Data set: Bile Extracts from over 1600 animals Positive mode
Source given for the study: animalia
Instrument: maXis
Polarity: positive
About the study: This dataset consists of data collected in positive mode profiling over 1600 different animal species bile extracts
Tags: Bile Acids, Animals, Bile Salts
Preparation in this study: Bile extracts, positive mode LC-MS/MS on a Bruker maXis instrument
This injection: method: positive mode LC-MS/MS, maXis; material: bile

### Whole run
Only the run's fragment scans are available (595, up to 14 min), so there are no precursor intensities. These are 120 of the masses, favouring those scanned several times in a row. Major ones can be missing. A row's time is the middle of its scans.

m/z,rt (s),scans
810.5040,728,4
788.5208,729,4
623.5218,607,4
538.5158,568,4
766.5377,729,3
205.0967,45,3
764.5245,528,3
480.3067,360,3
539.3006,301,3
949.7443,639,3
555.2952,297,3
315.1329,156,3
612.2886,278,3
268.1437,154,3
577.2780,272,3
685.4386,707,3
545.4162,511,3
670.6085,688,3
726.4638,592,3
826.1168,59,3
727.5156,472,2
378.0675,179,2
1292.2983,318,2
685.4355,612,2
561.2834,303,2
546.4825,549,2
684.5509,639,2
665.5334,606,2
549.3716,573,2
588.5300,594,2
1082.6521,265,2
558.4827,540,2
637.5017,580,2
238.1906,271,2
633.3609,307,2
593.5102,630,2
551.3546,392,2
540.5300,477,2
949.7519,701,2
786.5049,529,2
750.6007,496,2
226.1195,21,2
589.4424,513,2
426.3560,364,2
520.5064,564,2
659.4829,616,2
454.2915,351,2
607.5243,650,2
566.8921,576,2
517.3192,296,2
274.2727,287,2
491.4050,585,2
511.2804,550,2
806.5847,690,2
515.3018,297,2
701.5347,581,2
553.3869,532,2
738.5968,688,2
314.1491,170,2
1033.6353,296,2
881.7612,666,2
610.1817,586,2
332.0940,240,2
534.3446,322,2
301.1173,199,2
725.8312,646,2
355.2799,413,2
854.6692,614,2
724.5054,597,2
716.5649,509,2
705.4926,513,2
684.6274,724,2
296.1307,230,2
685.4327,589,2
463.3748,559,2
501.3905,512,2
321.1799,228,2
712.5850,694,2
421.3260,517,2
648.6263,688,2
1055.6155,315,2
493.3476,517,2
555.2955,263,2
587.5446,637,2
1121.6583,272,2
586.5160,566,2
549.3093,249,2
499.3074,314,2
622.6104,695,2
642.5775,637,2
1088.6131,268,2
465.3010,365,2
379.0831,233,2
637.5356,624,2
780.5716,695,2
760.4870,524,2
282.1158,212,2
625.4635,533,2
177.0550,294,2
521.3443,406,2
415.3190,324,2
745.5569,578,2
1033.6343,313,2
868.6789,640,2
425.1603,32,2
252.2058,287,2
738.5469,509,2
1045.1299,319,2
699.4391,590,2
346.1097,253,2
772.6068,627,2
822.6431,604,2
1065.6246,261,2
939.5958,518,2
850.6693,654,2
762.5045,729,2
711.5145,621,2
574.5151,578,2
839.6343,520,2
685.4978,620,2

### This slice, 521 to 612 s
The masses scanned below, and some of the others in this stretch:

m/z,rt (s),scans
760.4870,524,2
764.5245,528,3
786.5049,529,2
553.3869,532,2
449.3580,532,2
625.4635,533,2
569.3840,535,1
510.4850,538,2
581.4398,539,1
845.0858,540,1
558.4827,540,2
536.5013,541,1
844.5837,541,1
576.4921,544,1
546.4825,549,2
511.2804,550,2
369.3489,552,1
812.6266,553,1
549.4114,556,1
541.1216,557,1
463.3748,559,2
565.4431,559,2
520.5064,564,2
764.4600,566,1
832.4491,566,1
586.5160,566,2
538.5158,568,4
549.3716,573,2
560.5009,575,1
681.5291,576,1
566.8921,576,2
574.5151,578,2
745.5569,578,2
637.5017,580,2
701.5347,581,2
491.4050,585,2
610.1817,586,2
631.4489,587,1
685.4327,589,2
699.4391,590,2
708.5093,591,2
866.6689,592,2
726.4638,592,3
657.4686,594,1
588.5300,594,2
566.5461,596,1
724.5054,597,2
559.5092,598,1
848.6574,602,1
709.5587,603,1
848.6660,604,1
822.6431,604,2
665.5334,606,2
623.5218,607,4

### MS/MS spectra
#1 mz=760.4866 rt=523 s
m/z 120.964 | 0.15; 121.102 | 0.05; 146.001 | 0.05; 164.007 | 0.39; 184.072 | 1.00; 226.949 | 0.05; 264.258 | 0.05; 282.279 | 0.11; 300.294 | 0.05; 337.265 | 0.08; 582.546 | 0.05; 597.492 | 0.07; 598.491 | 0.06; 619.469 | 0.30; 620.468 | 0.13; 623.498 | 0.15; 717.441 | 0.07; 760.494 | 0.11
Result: The ion is C41H72NNaO8P+. Estimated probability 0.98.
Peak assignments: 121.102 C9H13+; 146.001 C4H5NO3P+; 164.007 C2H8NNaO4P+; 282.279 C18H36NO+; 619.469 C39H64NaO4+ loss of C2H8NO4P; 717.441 C39H67NaO8P+ loss of C2H5N; 760.494 precursor

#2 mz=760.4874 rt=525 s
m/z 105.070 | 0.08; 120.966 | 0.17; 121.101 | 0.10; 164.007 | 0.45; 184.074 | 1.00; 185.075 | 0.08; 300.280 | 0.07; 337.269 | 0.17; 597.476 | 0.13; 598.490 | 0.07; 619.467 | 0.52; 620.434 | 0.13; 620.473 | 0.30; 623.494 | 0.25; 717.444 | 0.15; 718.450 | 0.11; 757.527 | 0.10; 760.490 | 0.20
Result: Best ion formula, uncertain: C43H71NO8P+. A better scan would help confirm this. Estimated probability 0.72.
Peak assignments: 105.070 C8H9+; 121.101 C9H13+; 184.074 C5H15NO4P+; 717.444 C41H66O8P+ loss of C2H5N; 718.450 C40H65NO8P+ loss of C3H6; 760.490 precursor

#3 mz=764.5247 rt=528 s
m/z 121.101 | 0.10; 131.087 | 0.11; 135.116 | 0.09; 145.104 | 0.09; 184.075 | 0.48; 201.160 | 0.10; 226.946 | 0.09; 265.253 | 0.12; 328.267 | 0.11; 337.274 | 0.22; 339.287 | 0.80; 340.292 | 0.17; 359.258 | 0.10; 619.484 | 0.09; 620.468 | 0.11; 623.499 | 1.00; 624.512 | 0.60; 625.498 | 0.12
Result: The ion is C43H75NO8P+. Estimated probability 0.99.
Peak assignments: 121.101 C9H13+; 135.116 C10H15+; 184.075 C12H10NO+; 265.253 C18H33O+; 337.274 C21H37O3+; 339.287 C21H39O3+; 359.258 C23H35O3+; 619.484 C38H68O4P+ loss of C5H7NO4; 624.512 C37H71NO4P+ loss of C6H4O4; 625.498 C37H70O5P+ loss of C6H5NO3

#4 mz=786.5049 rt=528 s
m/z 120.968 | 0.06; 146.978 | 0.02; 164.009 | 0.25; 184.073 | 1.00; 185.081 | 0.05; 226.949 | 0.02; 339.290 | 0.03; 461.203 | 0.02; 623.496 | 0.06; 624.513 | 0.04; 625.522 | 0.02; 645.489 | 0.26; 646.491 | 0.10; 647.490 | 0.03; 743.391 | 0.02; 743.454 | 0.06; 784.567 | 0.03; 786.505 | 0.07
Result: The ion is C43H74NNaO8P+. Estimated probability 0.98. Class: Glycerophospholipids.
Peak assignments: 120.968 C2H2O4P+; 164.009 C2H8NNaO4P+; 185.081 C9H13O4+; 786.505 precursor

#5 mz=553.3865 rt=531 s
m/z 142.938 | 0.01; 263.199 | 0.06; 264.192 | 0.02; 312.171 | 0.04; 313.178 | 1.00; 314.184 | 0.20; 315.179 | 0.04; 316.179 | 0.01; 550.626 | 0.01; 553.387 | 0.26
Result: C30H58NaO5S+; most likely C30H58O5S as [M+Na]+. No structure assigned. Estimated probability 0.71.
Peak assignments: 313.178 C15H30NaO3S+; 553.387 precursor
Chance of each structure for C30H58O5S [M+Na]+: Didodecyl 3,3'-sulphinylbispropionate, CCCCCCCCCCCCOC(=O)CC[S+]([O-])CCC(=O)OCCCCCCCCCCCC, p=37%; not listed, p=63%

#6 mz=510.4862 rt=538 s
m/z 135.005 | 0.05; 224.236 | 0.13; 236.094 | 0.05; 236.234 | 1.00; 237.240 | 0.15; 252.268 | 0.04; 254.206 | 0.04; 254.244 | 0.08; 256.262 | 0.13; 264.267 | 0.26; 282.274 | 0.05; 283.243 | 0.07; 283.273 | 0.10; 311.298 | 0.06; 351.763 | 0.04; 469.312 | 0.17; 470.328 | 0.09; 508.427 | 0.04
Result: The ion is C32H64NO3+. A better scan would help confirm this. Some main peaks are unassigned, so the spectrum may be mixed.

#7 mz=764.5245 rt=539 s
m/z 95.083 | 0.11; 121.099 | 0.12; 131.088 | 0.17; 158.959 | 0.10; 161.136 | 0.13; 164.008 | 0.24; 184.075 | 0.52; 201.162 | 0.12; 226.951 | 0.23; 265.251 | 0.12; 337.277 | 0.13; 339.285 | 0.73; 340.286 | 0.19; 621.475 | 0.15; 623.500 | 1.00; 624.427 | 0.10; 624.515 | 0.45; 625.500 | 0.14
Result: Best ion formula, uncertain: C43H75NO8P+.

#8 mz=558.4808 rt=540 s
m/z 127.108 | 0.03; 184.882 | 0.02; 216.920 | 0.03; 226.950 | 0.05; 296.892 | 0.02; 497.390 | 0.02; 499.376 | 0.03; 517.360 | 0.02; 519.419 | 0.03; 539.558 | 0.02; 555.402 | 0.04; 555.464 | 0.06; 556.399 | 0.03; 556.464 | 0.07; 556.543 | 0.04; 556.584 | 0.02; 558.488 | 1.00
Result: Best ion formula, uncertain: C36H64NO3+. A better scan would help confirm this.

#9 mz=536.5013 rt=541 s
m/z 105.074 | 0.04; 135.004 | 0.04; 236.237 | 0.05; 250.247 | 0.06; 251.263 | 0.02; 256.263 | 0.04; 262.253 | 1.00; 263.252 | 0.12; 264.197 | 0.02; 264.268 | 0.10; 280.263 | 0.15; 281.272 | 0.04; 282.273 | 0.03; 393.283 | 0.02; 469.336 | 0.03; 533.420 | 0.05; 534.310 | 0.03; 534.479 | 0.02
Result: Tentatively the lipid Cer 34:2;O2 (C34H65NO3, [M+H]+). Estimated probability 0.52.
Peak assignments: 236.237 C16H30N+; 256.263 C16H34NO+; 262.253 C18H32N+; 264.268 C18H34N+; 280.263 C18H34NO+

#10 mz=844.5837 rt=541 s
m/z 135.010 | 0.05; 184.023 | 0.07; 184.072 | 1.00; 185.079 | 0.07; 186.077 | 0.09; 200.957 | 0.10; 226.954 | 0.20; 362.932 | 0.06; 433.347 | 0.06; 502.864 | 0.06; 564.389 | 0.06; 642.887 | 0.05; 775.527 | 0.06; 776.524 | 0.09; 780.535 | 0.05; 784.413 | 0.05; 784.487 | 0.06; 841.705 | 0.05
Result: Best ion formula, uncertain: C49H83NO8P+. Estimated probability 0.56.
Peak assignments: 184.023 C7H6NO5+; 184.072 C5H15NO4P+; 775.527 C45H76O8P+ loss of C4H7N; 776.524 C44H75NO8P+ loss of C5H8

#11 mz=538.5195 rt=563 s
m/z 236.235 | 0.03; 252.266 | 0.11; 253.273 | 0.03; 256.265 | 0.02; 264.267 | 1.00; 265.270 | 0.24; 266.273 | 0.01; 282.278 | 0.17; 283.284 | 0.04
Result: [M+H]+ of Cer 18:1;O2/16:0, C34H67NO3 (rule-based lipid annotation). Double-bond positions are not determined.
Peak assignments: 252.266 C17H34N+; 264.267 C18H34N+; 282.278 C18H36NO+

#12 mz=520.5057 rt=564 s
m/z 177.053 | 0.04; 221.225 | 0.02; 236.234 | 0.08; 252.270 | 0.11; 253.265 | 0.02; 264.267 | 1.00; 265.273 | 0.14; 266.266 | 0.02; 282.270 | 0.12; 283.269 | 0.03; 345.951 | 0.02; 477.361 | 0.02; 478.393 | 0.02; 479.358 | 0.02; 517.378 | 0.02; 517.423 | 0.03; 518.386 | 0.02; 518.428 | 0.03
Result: Elutes with scan 11, and together they fit one molecule, C34H67NO3, as [M+H]+ there and [M+H-H2O]+ here. The fragments point to ceramide: Cer 18:1;O2/16:0, C34H67NO3, [M+H-H2O]+.
Peak assignments: 252.270 C17H34N+; 264.267 C18H34N+

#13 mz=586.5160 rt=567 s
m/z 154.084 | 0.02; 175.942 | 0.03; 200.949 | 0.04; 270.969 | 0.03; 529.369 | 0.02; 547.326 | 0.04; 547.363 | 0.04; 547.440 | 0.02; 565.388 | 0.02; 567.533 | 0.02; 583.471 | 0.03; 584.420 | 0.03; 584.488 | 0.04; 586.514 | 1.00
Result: Best ion formula, uncertain: C38H68NO3+. A better scan would help confirm this.

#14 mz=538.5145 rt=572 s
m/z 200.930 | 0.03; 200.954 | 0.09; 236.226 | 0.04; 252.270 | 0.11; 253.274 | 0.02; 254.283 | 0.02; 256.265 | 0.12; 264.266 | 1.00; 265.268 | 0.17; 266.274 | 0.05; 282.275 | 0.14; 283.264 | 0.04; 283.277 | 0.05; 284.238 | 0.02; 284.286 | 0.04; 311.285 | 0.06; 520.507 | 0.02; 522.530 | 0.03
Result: The ion is C34H68NO3+. A better scan would help confirm this. Some main peaks are unassigned, so the spectrum may be mixed.

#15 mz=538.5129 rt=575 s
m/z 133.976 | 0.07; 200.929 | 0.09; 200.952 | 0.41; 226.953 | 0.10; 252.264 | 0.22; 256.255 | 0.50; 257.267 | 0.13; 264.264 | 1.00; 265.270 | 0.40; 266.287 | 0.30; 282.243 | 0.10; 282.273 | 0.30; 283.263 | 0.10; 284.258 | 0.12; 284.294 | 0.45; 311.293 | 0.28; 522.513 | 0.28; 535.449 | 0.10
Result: Best ion formula, uncertain: C34H68NO3+. Some main peaks are unassigned, so the spectrum may be mixed.

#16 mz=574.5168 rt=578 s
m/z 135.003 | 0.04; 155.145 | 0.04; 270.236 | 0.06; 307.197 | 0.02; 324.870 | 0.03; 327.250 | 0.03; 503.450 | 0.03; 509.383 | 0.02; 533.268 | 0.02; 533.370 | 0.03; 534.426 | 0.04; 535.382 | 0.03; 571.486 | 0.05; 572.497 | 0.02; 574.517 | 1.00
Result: Best ion formula, uncertain: C35H69NNaO3+. This ion alone may not settle the call.

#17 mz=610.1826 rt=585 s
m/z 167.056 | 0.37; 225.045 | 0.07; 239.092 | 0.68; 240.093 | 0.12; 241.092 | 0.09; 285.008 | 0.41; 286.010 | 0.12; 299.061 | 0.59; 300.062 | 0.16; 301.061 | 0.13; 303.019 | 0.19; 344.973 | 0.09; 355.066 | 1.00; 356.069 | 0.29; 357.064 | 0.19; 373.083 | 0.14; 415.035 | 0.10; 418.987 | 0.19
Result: Likely siloxane background ion. Estimated probability 0.95.

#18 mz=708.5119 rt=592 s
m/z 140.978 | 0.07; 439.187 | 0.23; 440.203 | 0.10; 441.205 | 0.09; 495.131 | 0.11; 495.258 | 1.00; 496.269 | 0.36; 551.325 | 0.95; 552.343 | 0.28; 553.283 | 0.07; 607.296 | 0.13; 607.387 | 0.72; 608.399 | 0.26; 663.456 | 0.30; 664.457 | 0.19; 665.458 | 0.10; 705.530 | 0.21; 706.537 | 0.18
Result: Losses from the precursor: C2H7N to 663.456. Tentative formulas, best first: C37H75NO9P+ 0.20. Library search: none.

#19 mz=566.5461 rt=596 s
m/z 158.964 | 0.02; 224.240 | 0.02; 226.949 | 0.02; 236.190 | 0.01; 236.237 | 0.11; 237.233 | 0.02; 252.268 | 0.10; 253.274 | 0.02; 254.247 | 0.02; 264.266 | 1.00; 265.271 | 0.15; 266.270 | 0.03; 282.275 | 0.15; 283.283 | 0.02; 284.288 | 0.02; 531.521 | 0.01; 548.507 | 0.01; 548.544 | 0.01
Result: Tentatively the lipid Cer 36:1;O2 (C36H71NO3, [M+H]+). A better scan would help confirm this. Estimated probability 0.61.
Peak assignments: 236.237 C16H30N+; 252.268 C17H34N+; 264.266 C18H34N+

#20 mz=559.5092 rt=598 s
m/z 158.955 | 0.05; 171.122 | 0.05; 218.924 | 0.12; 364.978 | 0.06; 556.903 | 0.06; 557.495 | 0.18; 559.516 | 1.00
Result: Likely inorganic or metal-containing ion. A better scan would help confirm this. Estimated probability 0.72.

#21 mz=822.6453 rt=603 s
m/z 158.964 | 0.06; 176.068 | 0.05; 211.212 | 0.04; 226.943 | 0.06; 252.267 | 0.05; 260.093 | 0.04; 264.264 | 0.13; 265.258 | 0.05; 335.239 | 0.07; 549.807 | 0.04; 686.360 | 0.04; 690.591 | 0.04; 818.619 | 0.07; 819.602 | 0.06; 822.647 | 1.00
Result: Best ion formula, uncertain: C46H89NNaO9+. A better scan would help confirm this.

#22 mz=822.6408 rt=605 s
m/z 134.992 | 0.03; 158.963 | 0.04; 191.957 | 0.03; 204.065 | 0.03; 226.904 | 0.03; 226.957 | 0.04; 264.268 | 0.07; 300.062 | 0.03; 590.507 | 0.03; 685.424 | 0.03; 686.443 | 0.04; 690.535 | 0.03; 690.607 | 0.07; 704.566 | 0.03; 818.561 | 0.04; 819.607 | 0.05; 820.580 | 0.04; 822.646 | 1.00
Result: Best ion formula, uncertain: C46H89NNaO9+. A better scan would help confirm this.

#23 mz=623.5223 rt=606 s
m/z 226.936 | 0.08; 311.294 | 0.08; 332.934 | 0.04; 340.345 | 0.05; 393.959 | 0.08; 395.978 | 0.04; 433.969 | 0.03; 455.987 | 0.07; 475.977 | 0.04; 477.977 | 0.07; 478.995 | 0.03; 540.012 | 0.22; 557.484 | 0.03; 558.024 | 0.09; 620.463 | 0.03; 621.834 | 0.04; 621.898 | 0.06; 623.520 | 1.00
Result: Likely inorganic or metal-containing ion. A better scan would help confirm this. Estimated probability 0.64.

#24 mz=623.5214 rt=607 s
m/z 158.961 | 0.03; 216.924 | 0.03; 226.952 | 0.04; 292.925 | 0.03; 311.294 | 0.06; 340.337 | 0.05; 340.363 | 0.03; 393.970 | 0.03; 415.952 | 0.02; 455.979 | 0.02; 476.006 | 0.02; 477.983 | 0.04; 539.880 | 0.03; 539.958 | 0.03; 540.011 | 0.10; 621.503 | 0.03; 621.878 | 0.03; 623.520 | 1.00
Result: Likely inorganic or metal-containing ion. A better scan would help confirm this. Estimated probability 0.71.

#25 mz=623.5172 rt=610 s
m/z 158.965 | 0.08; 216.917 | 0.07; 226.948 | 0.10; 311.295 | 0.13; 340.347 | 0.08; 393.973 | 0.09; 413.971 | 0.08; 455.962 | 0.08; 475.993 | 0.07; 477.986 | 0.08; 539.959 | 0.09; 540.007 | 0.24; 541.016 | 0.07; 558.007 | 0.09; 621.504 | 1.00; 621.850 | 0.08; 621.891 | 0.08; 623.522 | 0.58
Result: Likely inorganic or metal-containing ion. A better scan would help confirm this. Estimated probability 0.78.

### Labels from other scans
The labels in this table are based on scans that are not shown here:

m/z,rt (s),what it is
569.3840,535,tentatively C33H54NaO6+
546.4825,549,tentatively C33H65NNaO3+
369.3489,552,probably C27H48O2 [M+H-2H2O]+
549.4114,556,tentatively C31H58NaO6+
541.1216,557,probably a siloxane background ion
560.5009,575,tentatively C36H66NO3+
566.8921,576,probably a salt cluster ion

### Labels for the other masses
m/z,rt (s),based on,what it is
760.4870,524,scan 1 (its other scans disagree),C41H72NNaO8P+
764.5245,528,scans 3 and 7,C43H75NO8P+
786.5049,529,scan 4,C43H74NNaO8P+
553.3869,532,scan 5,probably C30H58O5S [M+Na]+
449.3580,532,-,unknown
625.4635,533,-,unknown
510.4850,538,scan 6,probably C32H64NO3+ (the spectrum may be mixed)
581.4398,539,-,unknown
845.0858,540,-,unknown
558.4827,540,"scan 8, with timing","tentatively C36H64NO3+, though it may just be [M+Na]+ of the molecule that gives 536.5013 (tentatively Cer 34:2;O2)"
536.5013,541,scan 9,"tentatively Cer 34:2;O2, C34H65NO3 [M+H]+"
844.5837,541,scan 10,tentatively C49H83NO8P+
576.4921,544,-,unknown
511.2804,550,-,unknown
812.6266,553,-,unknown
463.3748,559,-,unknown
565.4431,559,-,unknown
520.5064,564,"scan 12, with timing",probably [M+H-H2O]+ of the molecule that gives 538.5158 (Cer 18:1;O2/16:0)
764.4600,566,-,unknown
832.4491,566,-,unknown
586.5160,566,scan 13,tentatively C38H68NO3+
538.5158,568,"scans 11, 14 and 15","Cer 18:1;O2/16:0, C34H67NO3 [M+H]+"
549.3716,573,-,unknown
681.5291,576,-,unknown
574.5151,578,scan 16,tentatively C35H69NNaO3+
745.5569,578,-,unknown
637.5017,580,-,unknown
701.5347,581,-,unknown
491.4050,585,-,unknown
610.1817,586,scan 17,probably a siloxane background ion
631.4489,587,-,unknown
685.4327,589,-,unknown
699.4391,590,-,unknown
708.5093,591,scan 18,unknown
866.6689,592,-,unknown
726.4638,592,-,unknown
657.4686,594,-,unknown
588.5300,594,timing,probably [M+Na]+ of the molecule that gives 566.5461 (tentatively Cer 36:1;O2)
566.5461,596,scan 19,"tentatively Cer 36:1;O2, C36H71NO3 [M+H]+"
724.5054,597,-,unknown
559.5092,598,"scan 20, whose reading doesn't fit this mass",unknown
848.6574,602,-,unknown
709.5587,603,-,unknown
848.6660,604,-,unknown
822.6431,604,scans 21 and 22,tentatively C46H89NNaO9+
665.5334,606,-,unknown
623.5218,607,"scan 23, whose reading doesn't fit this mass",unknown

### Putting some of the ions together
- At 568 s, 2 masses probably come from one molecule, Cer 18:1;O2/16:0 (C34H67NO3): 538.5158 [M+H]+ and 520.5064 [M+H-H2O]+.
- At 596 s, 2 masses probably come from one molecule, tentatively Cer 36:1;O2 (C36H71NO3): 566.5461 [M+H]+ and 588.5300 [M+Na]+.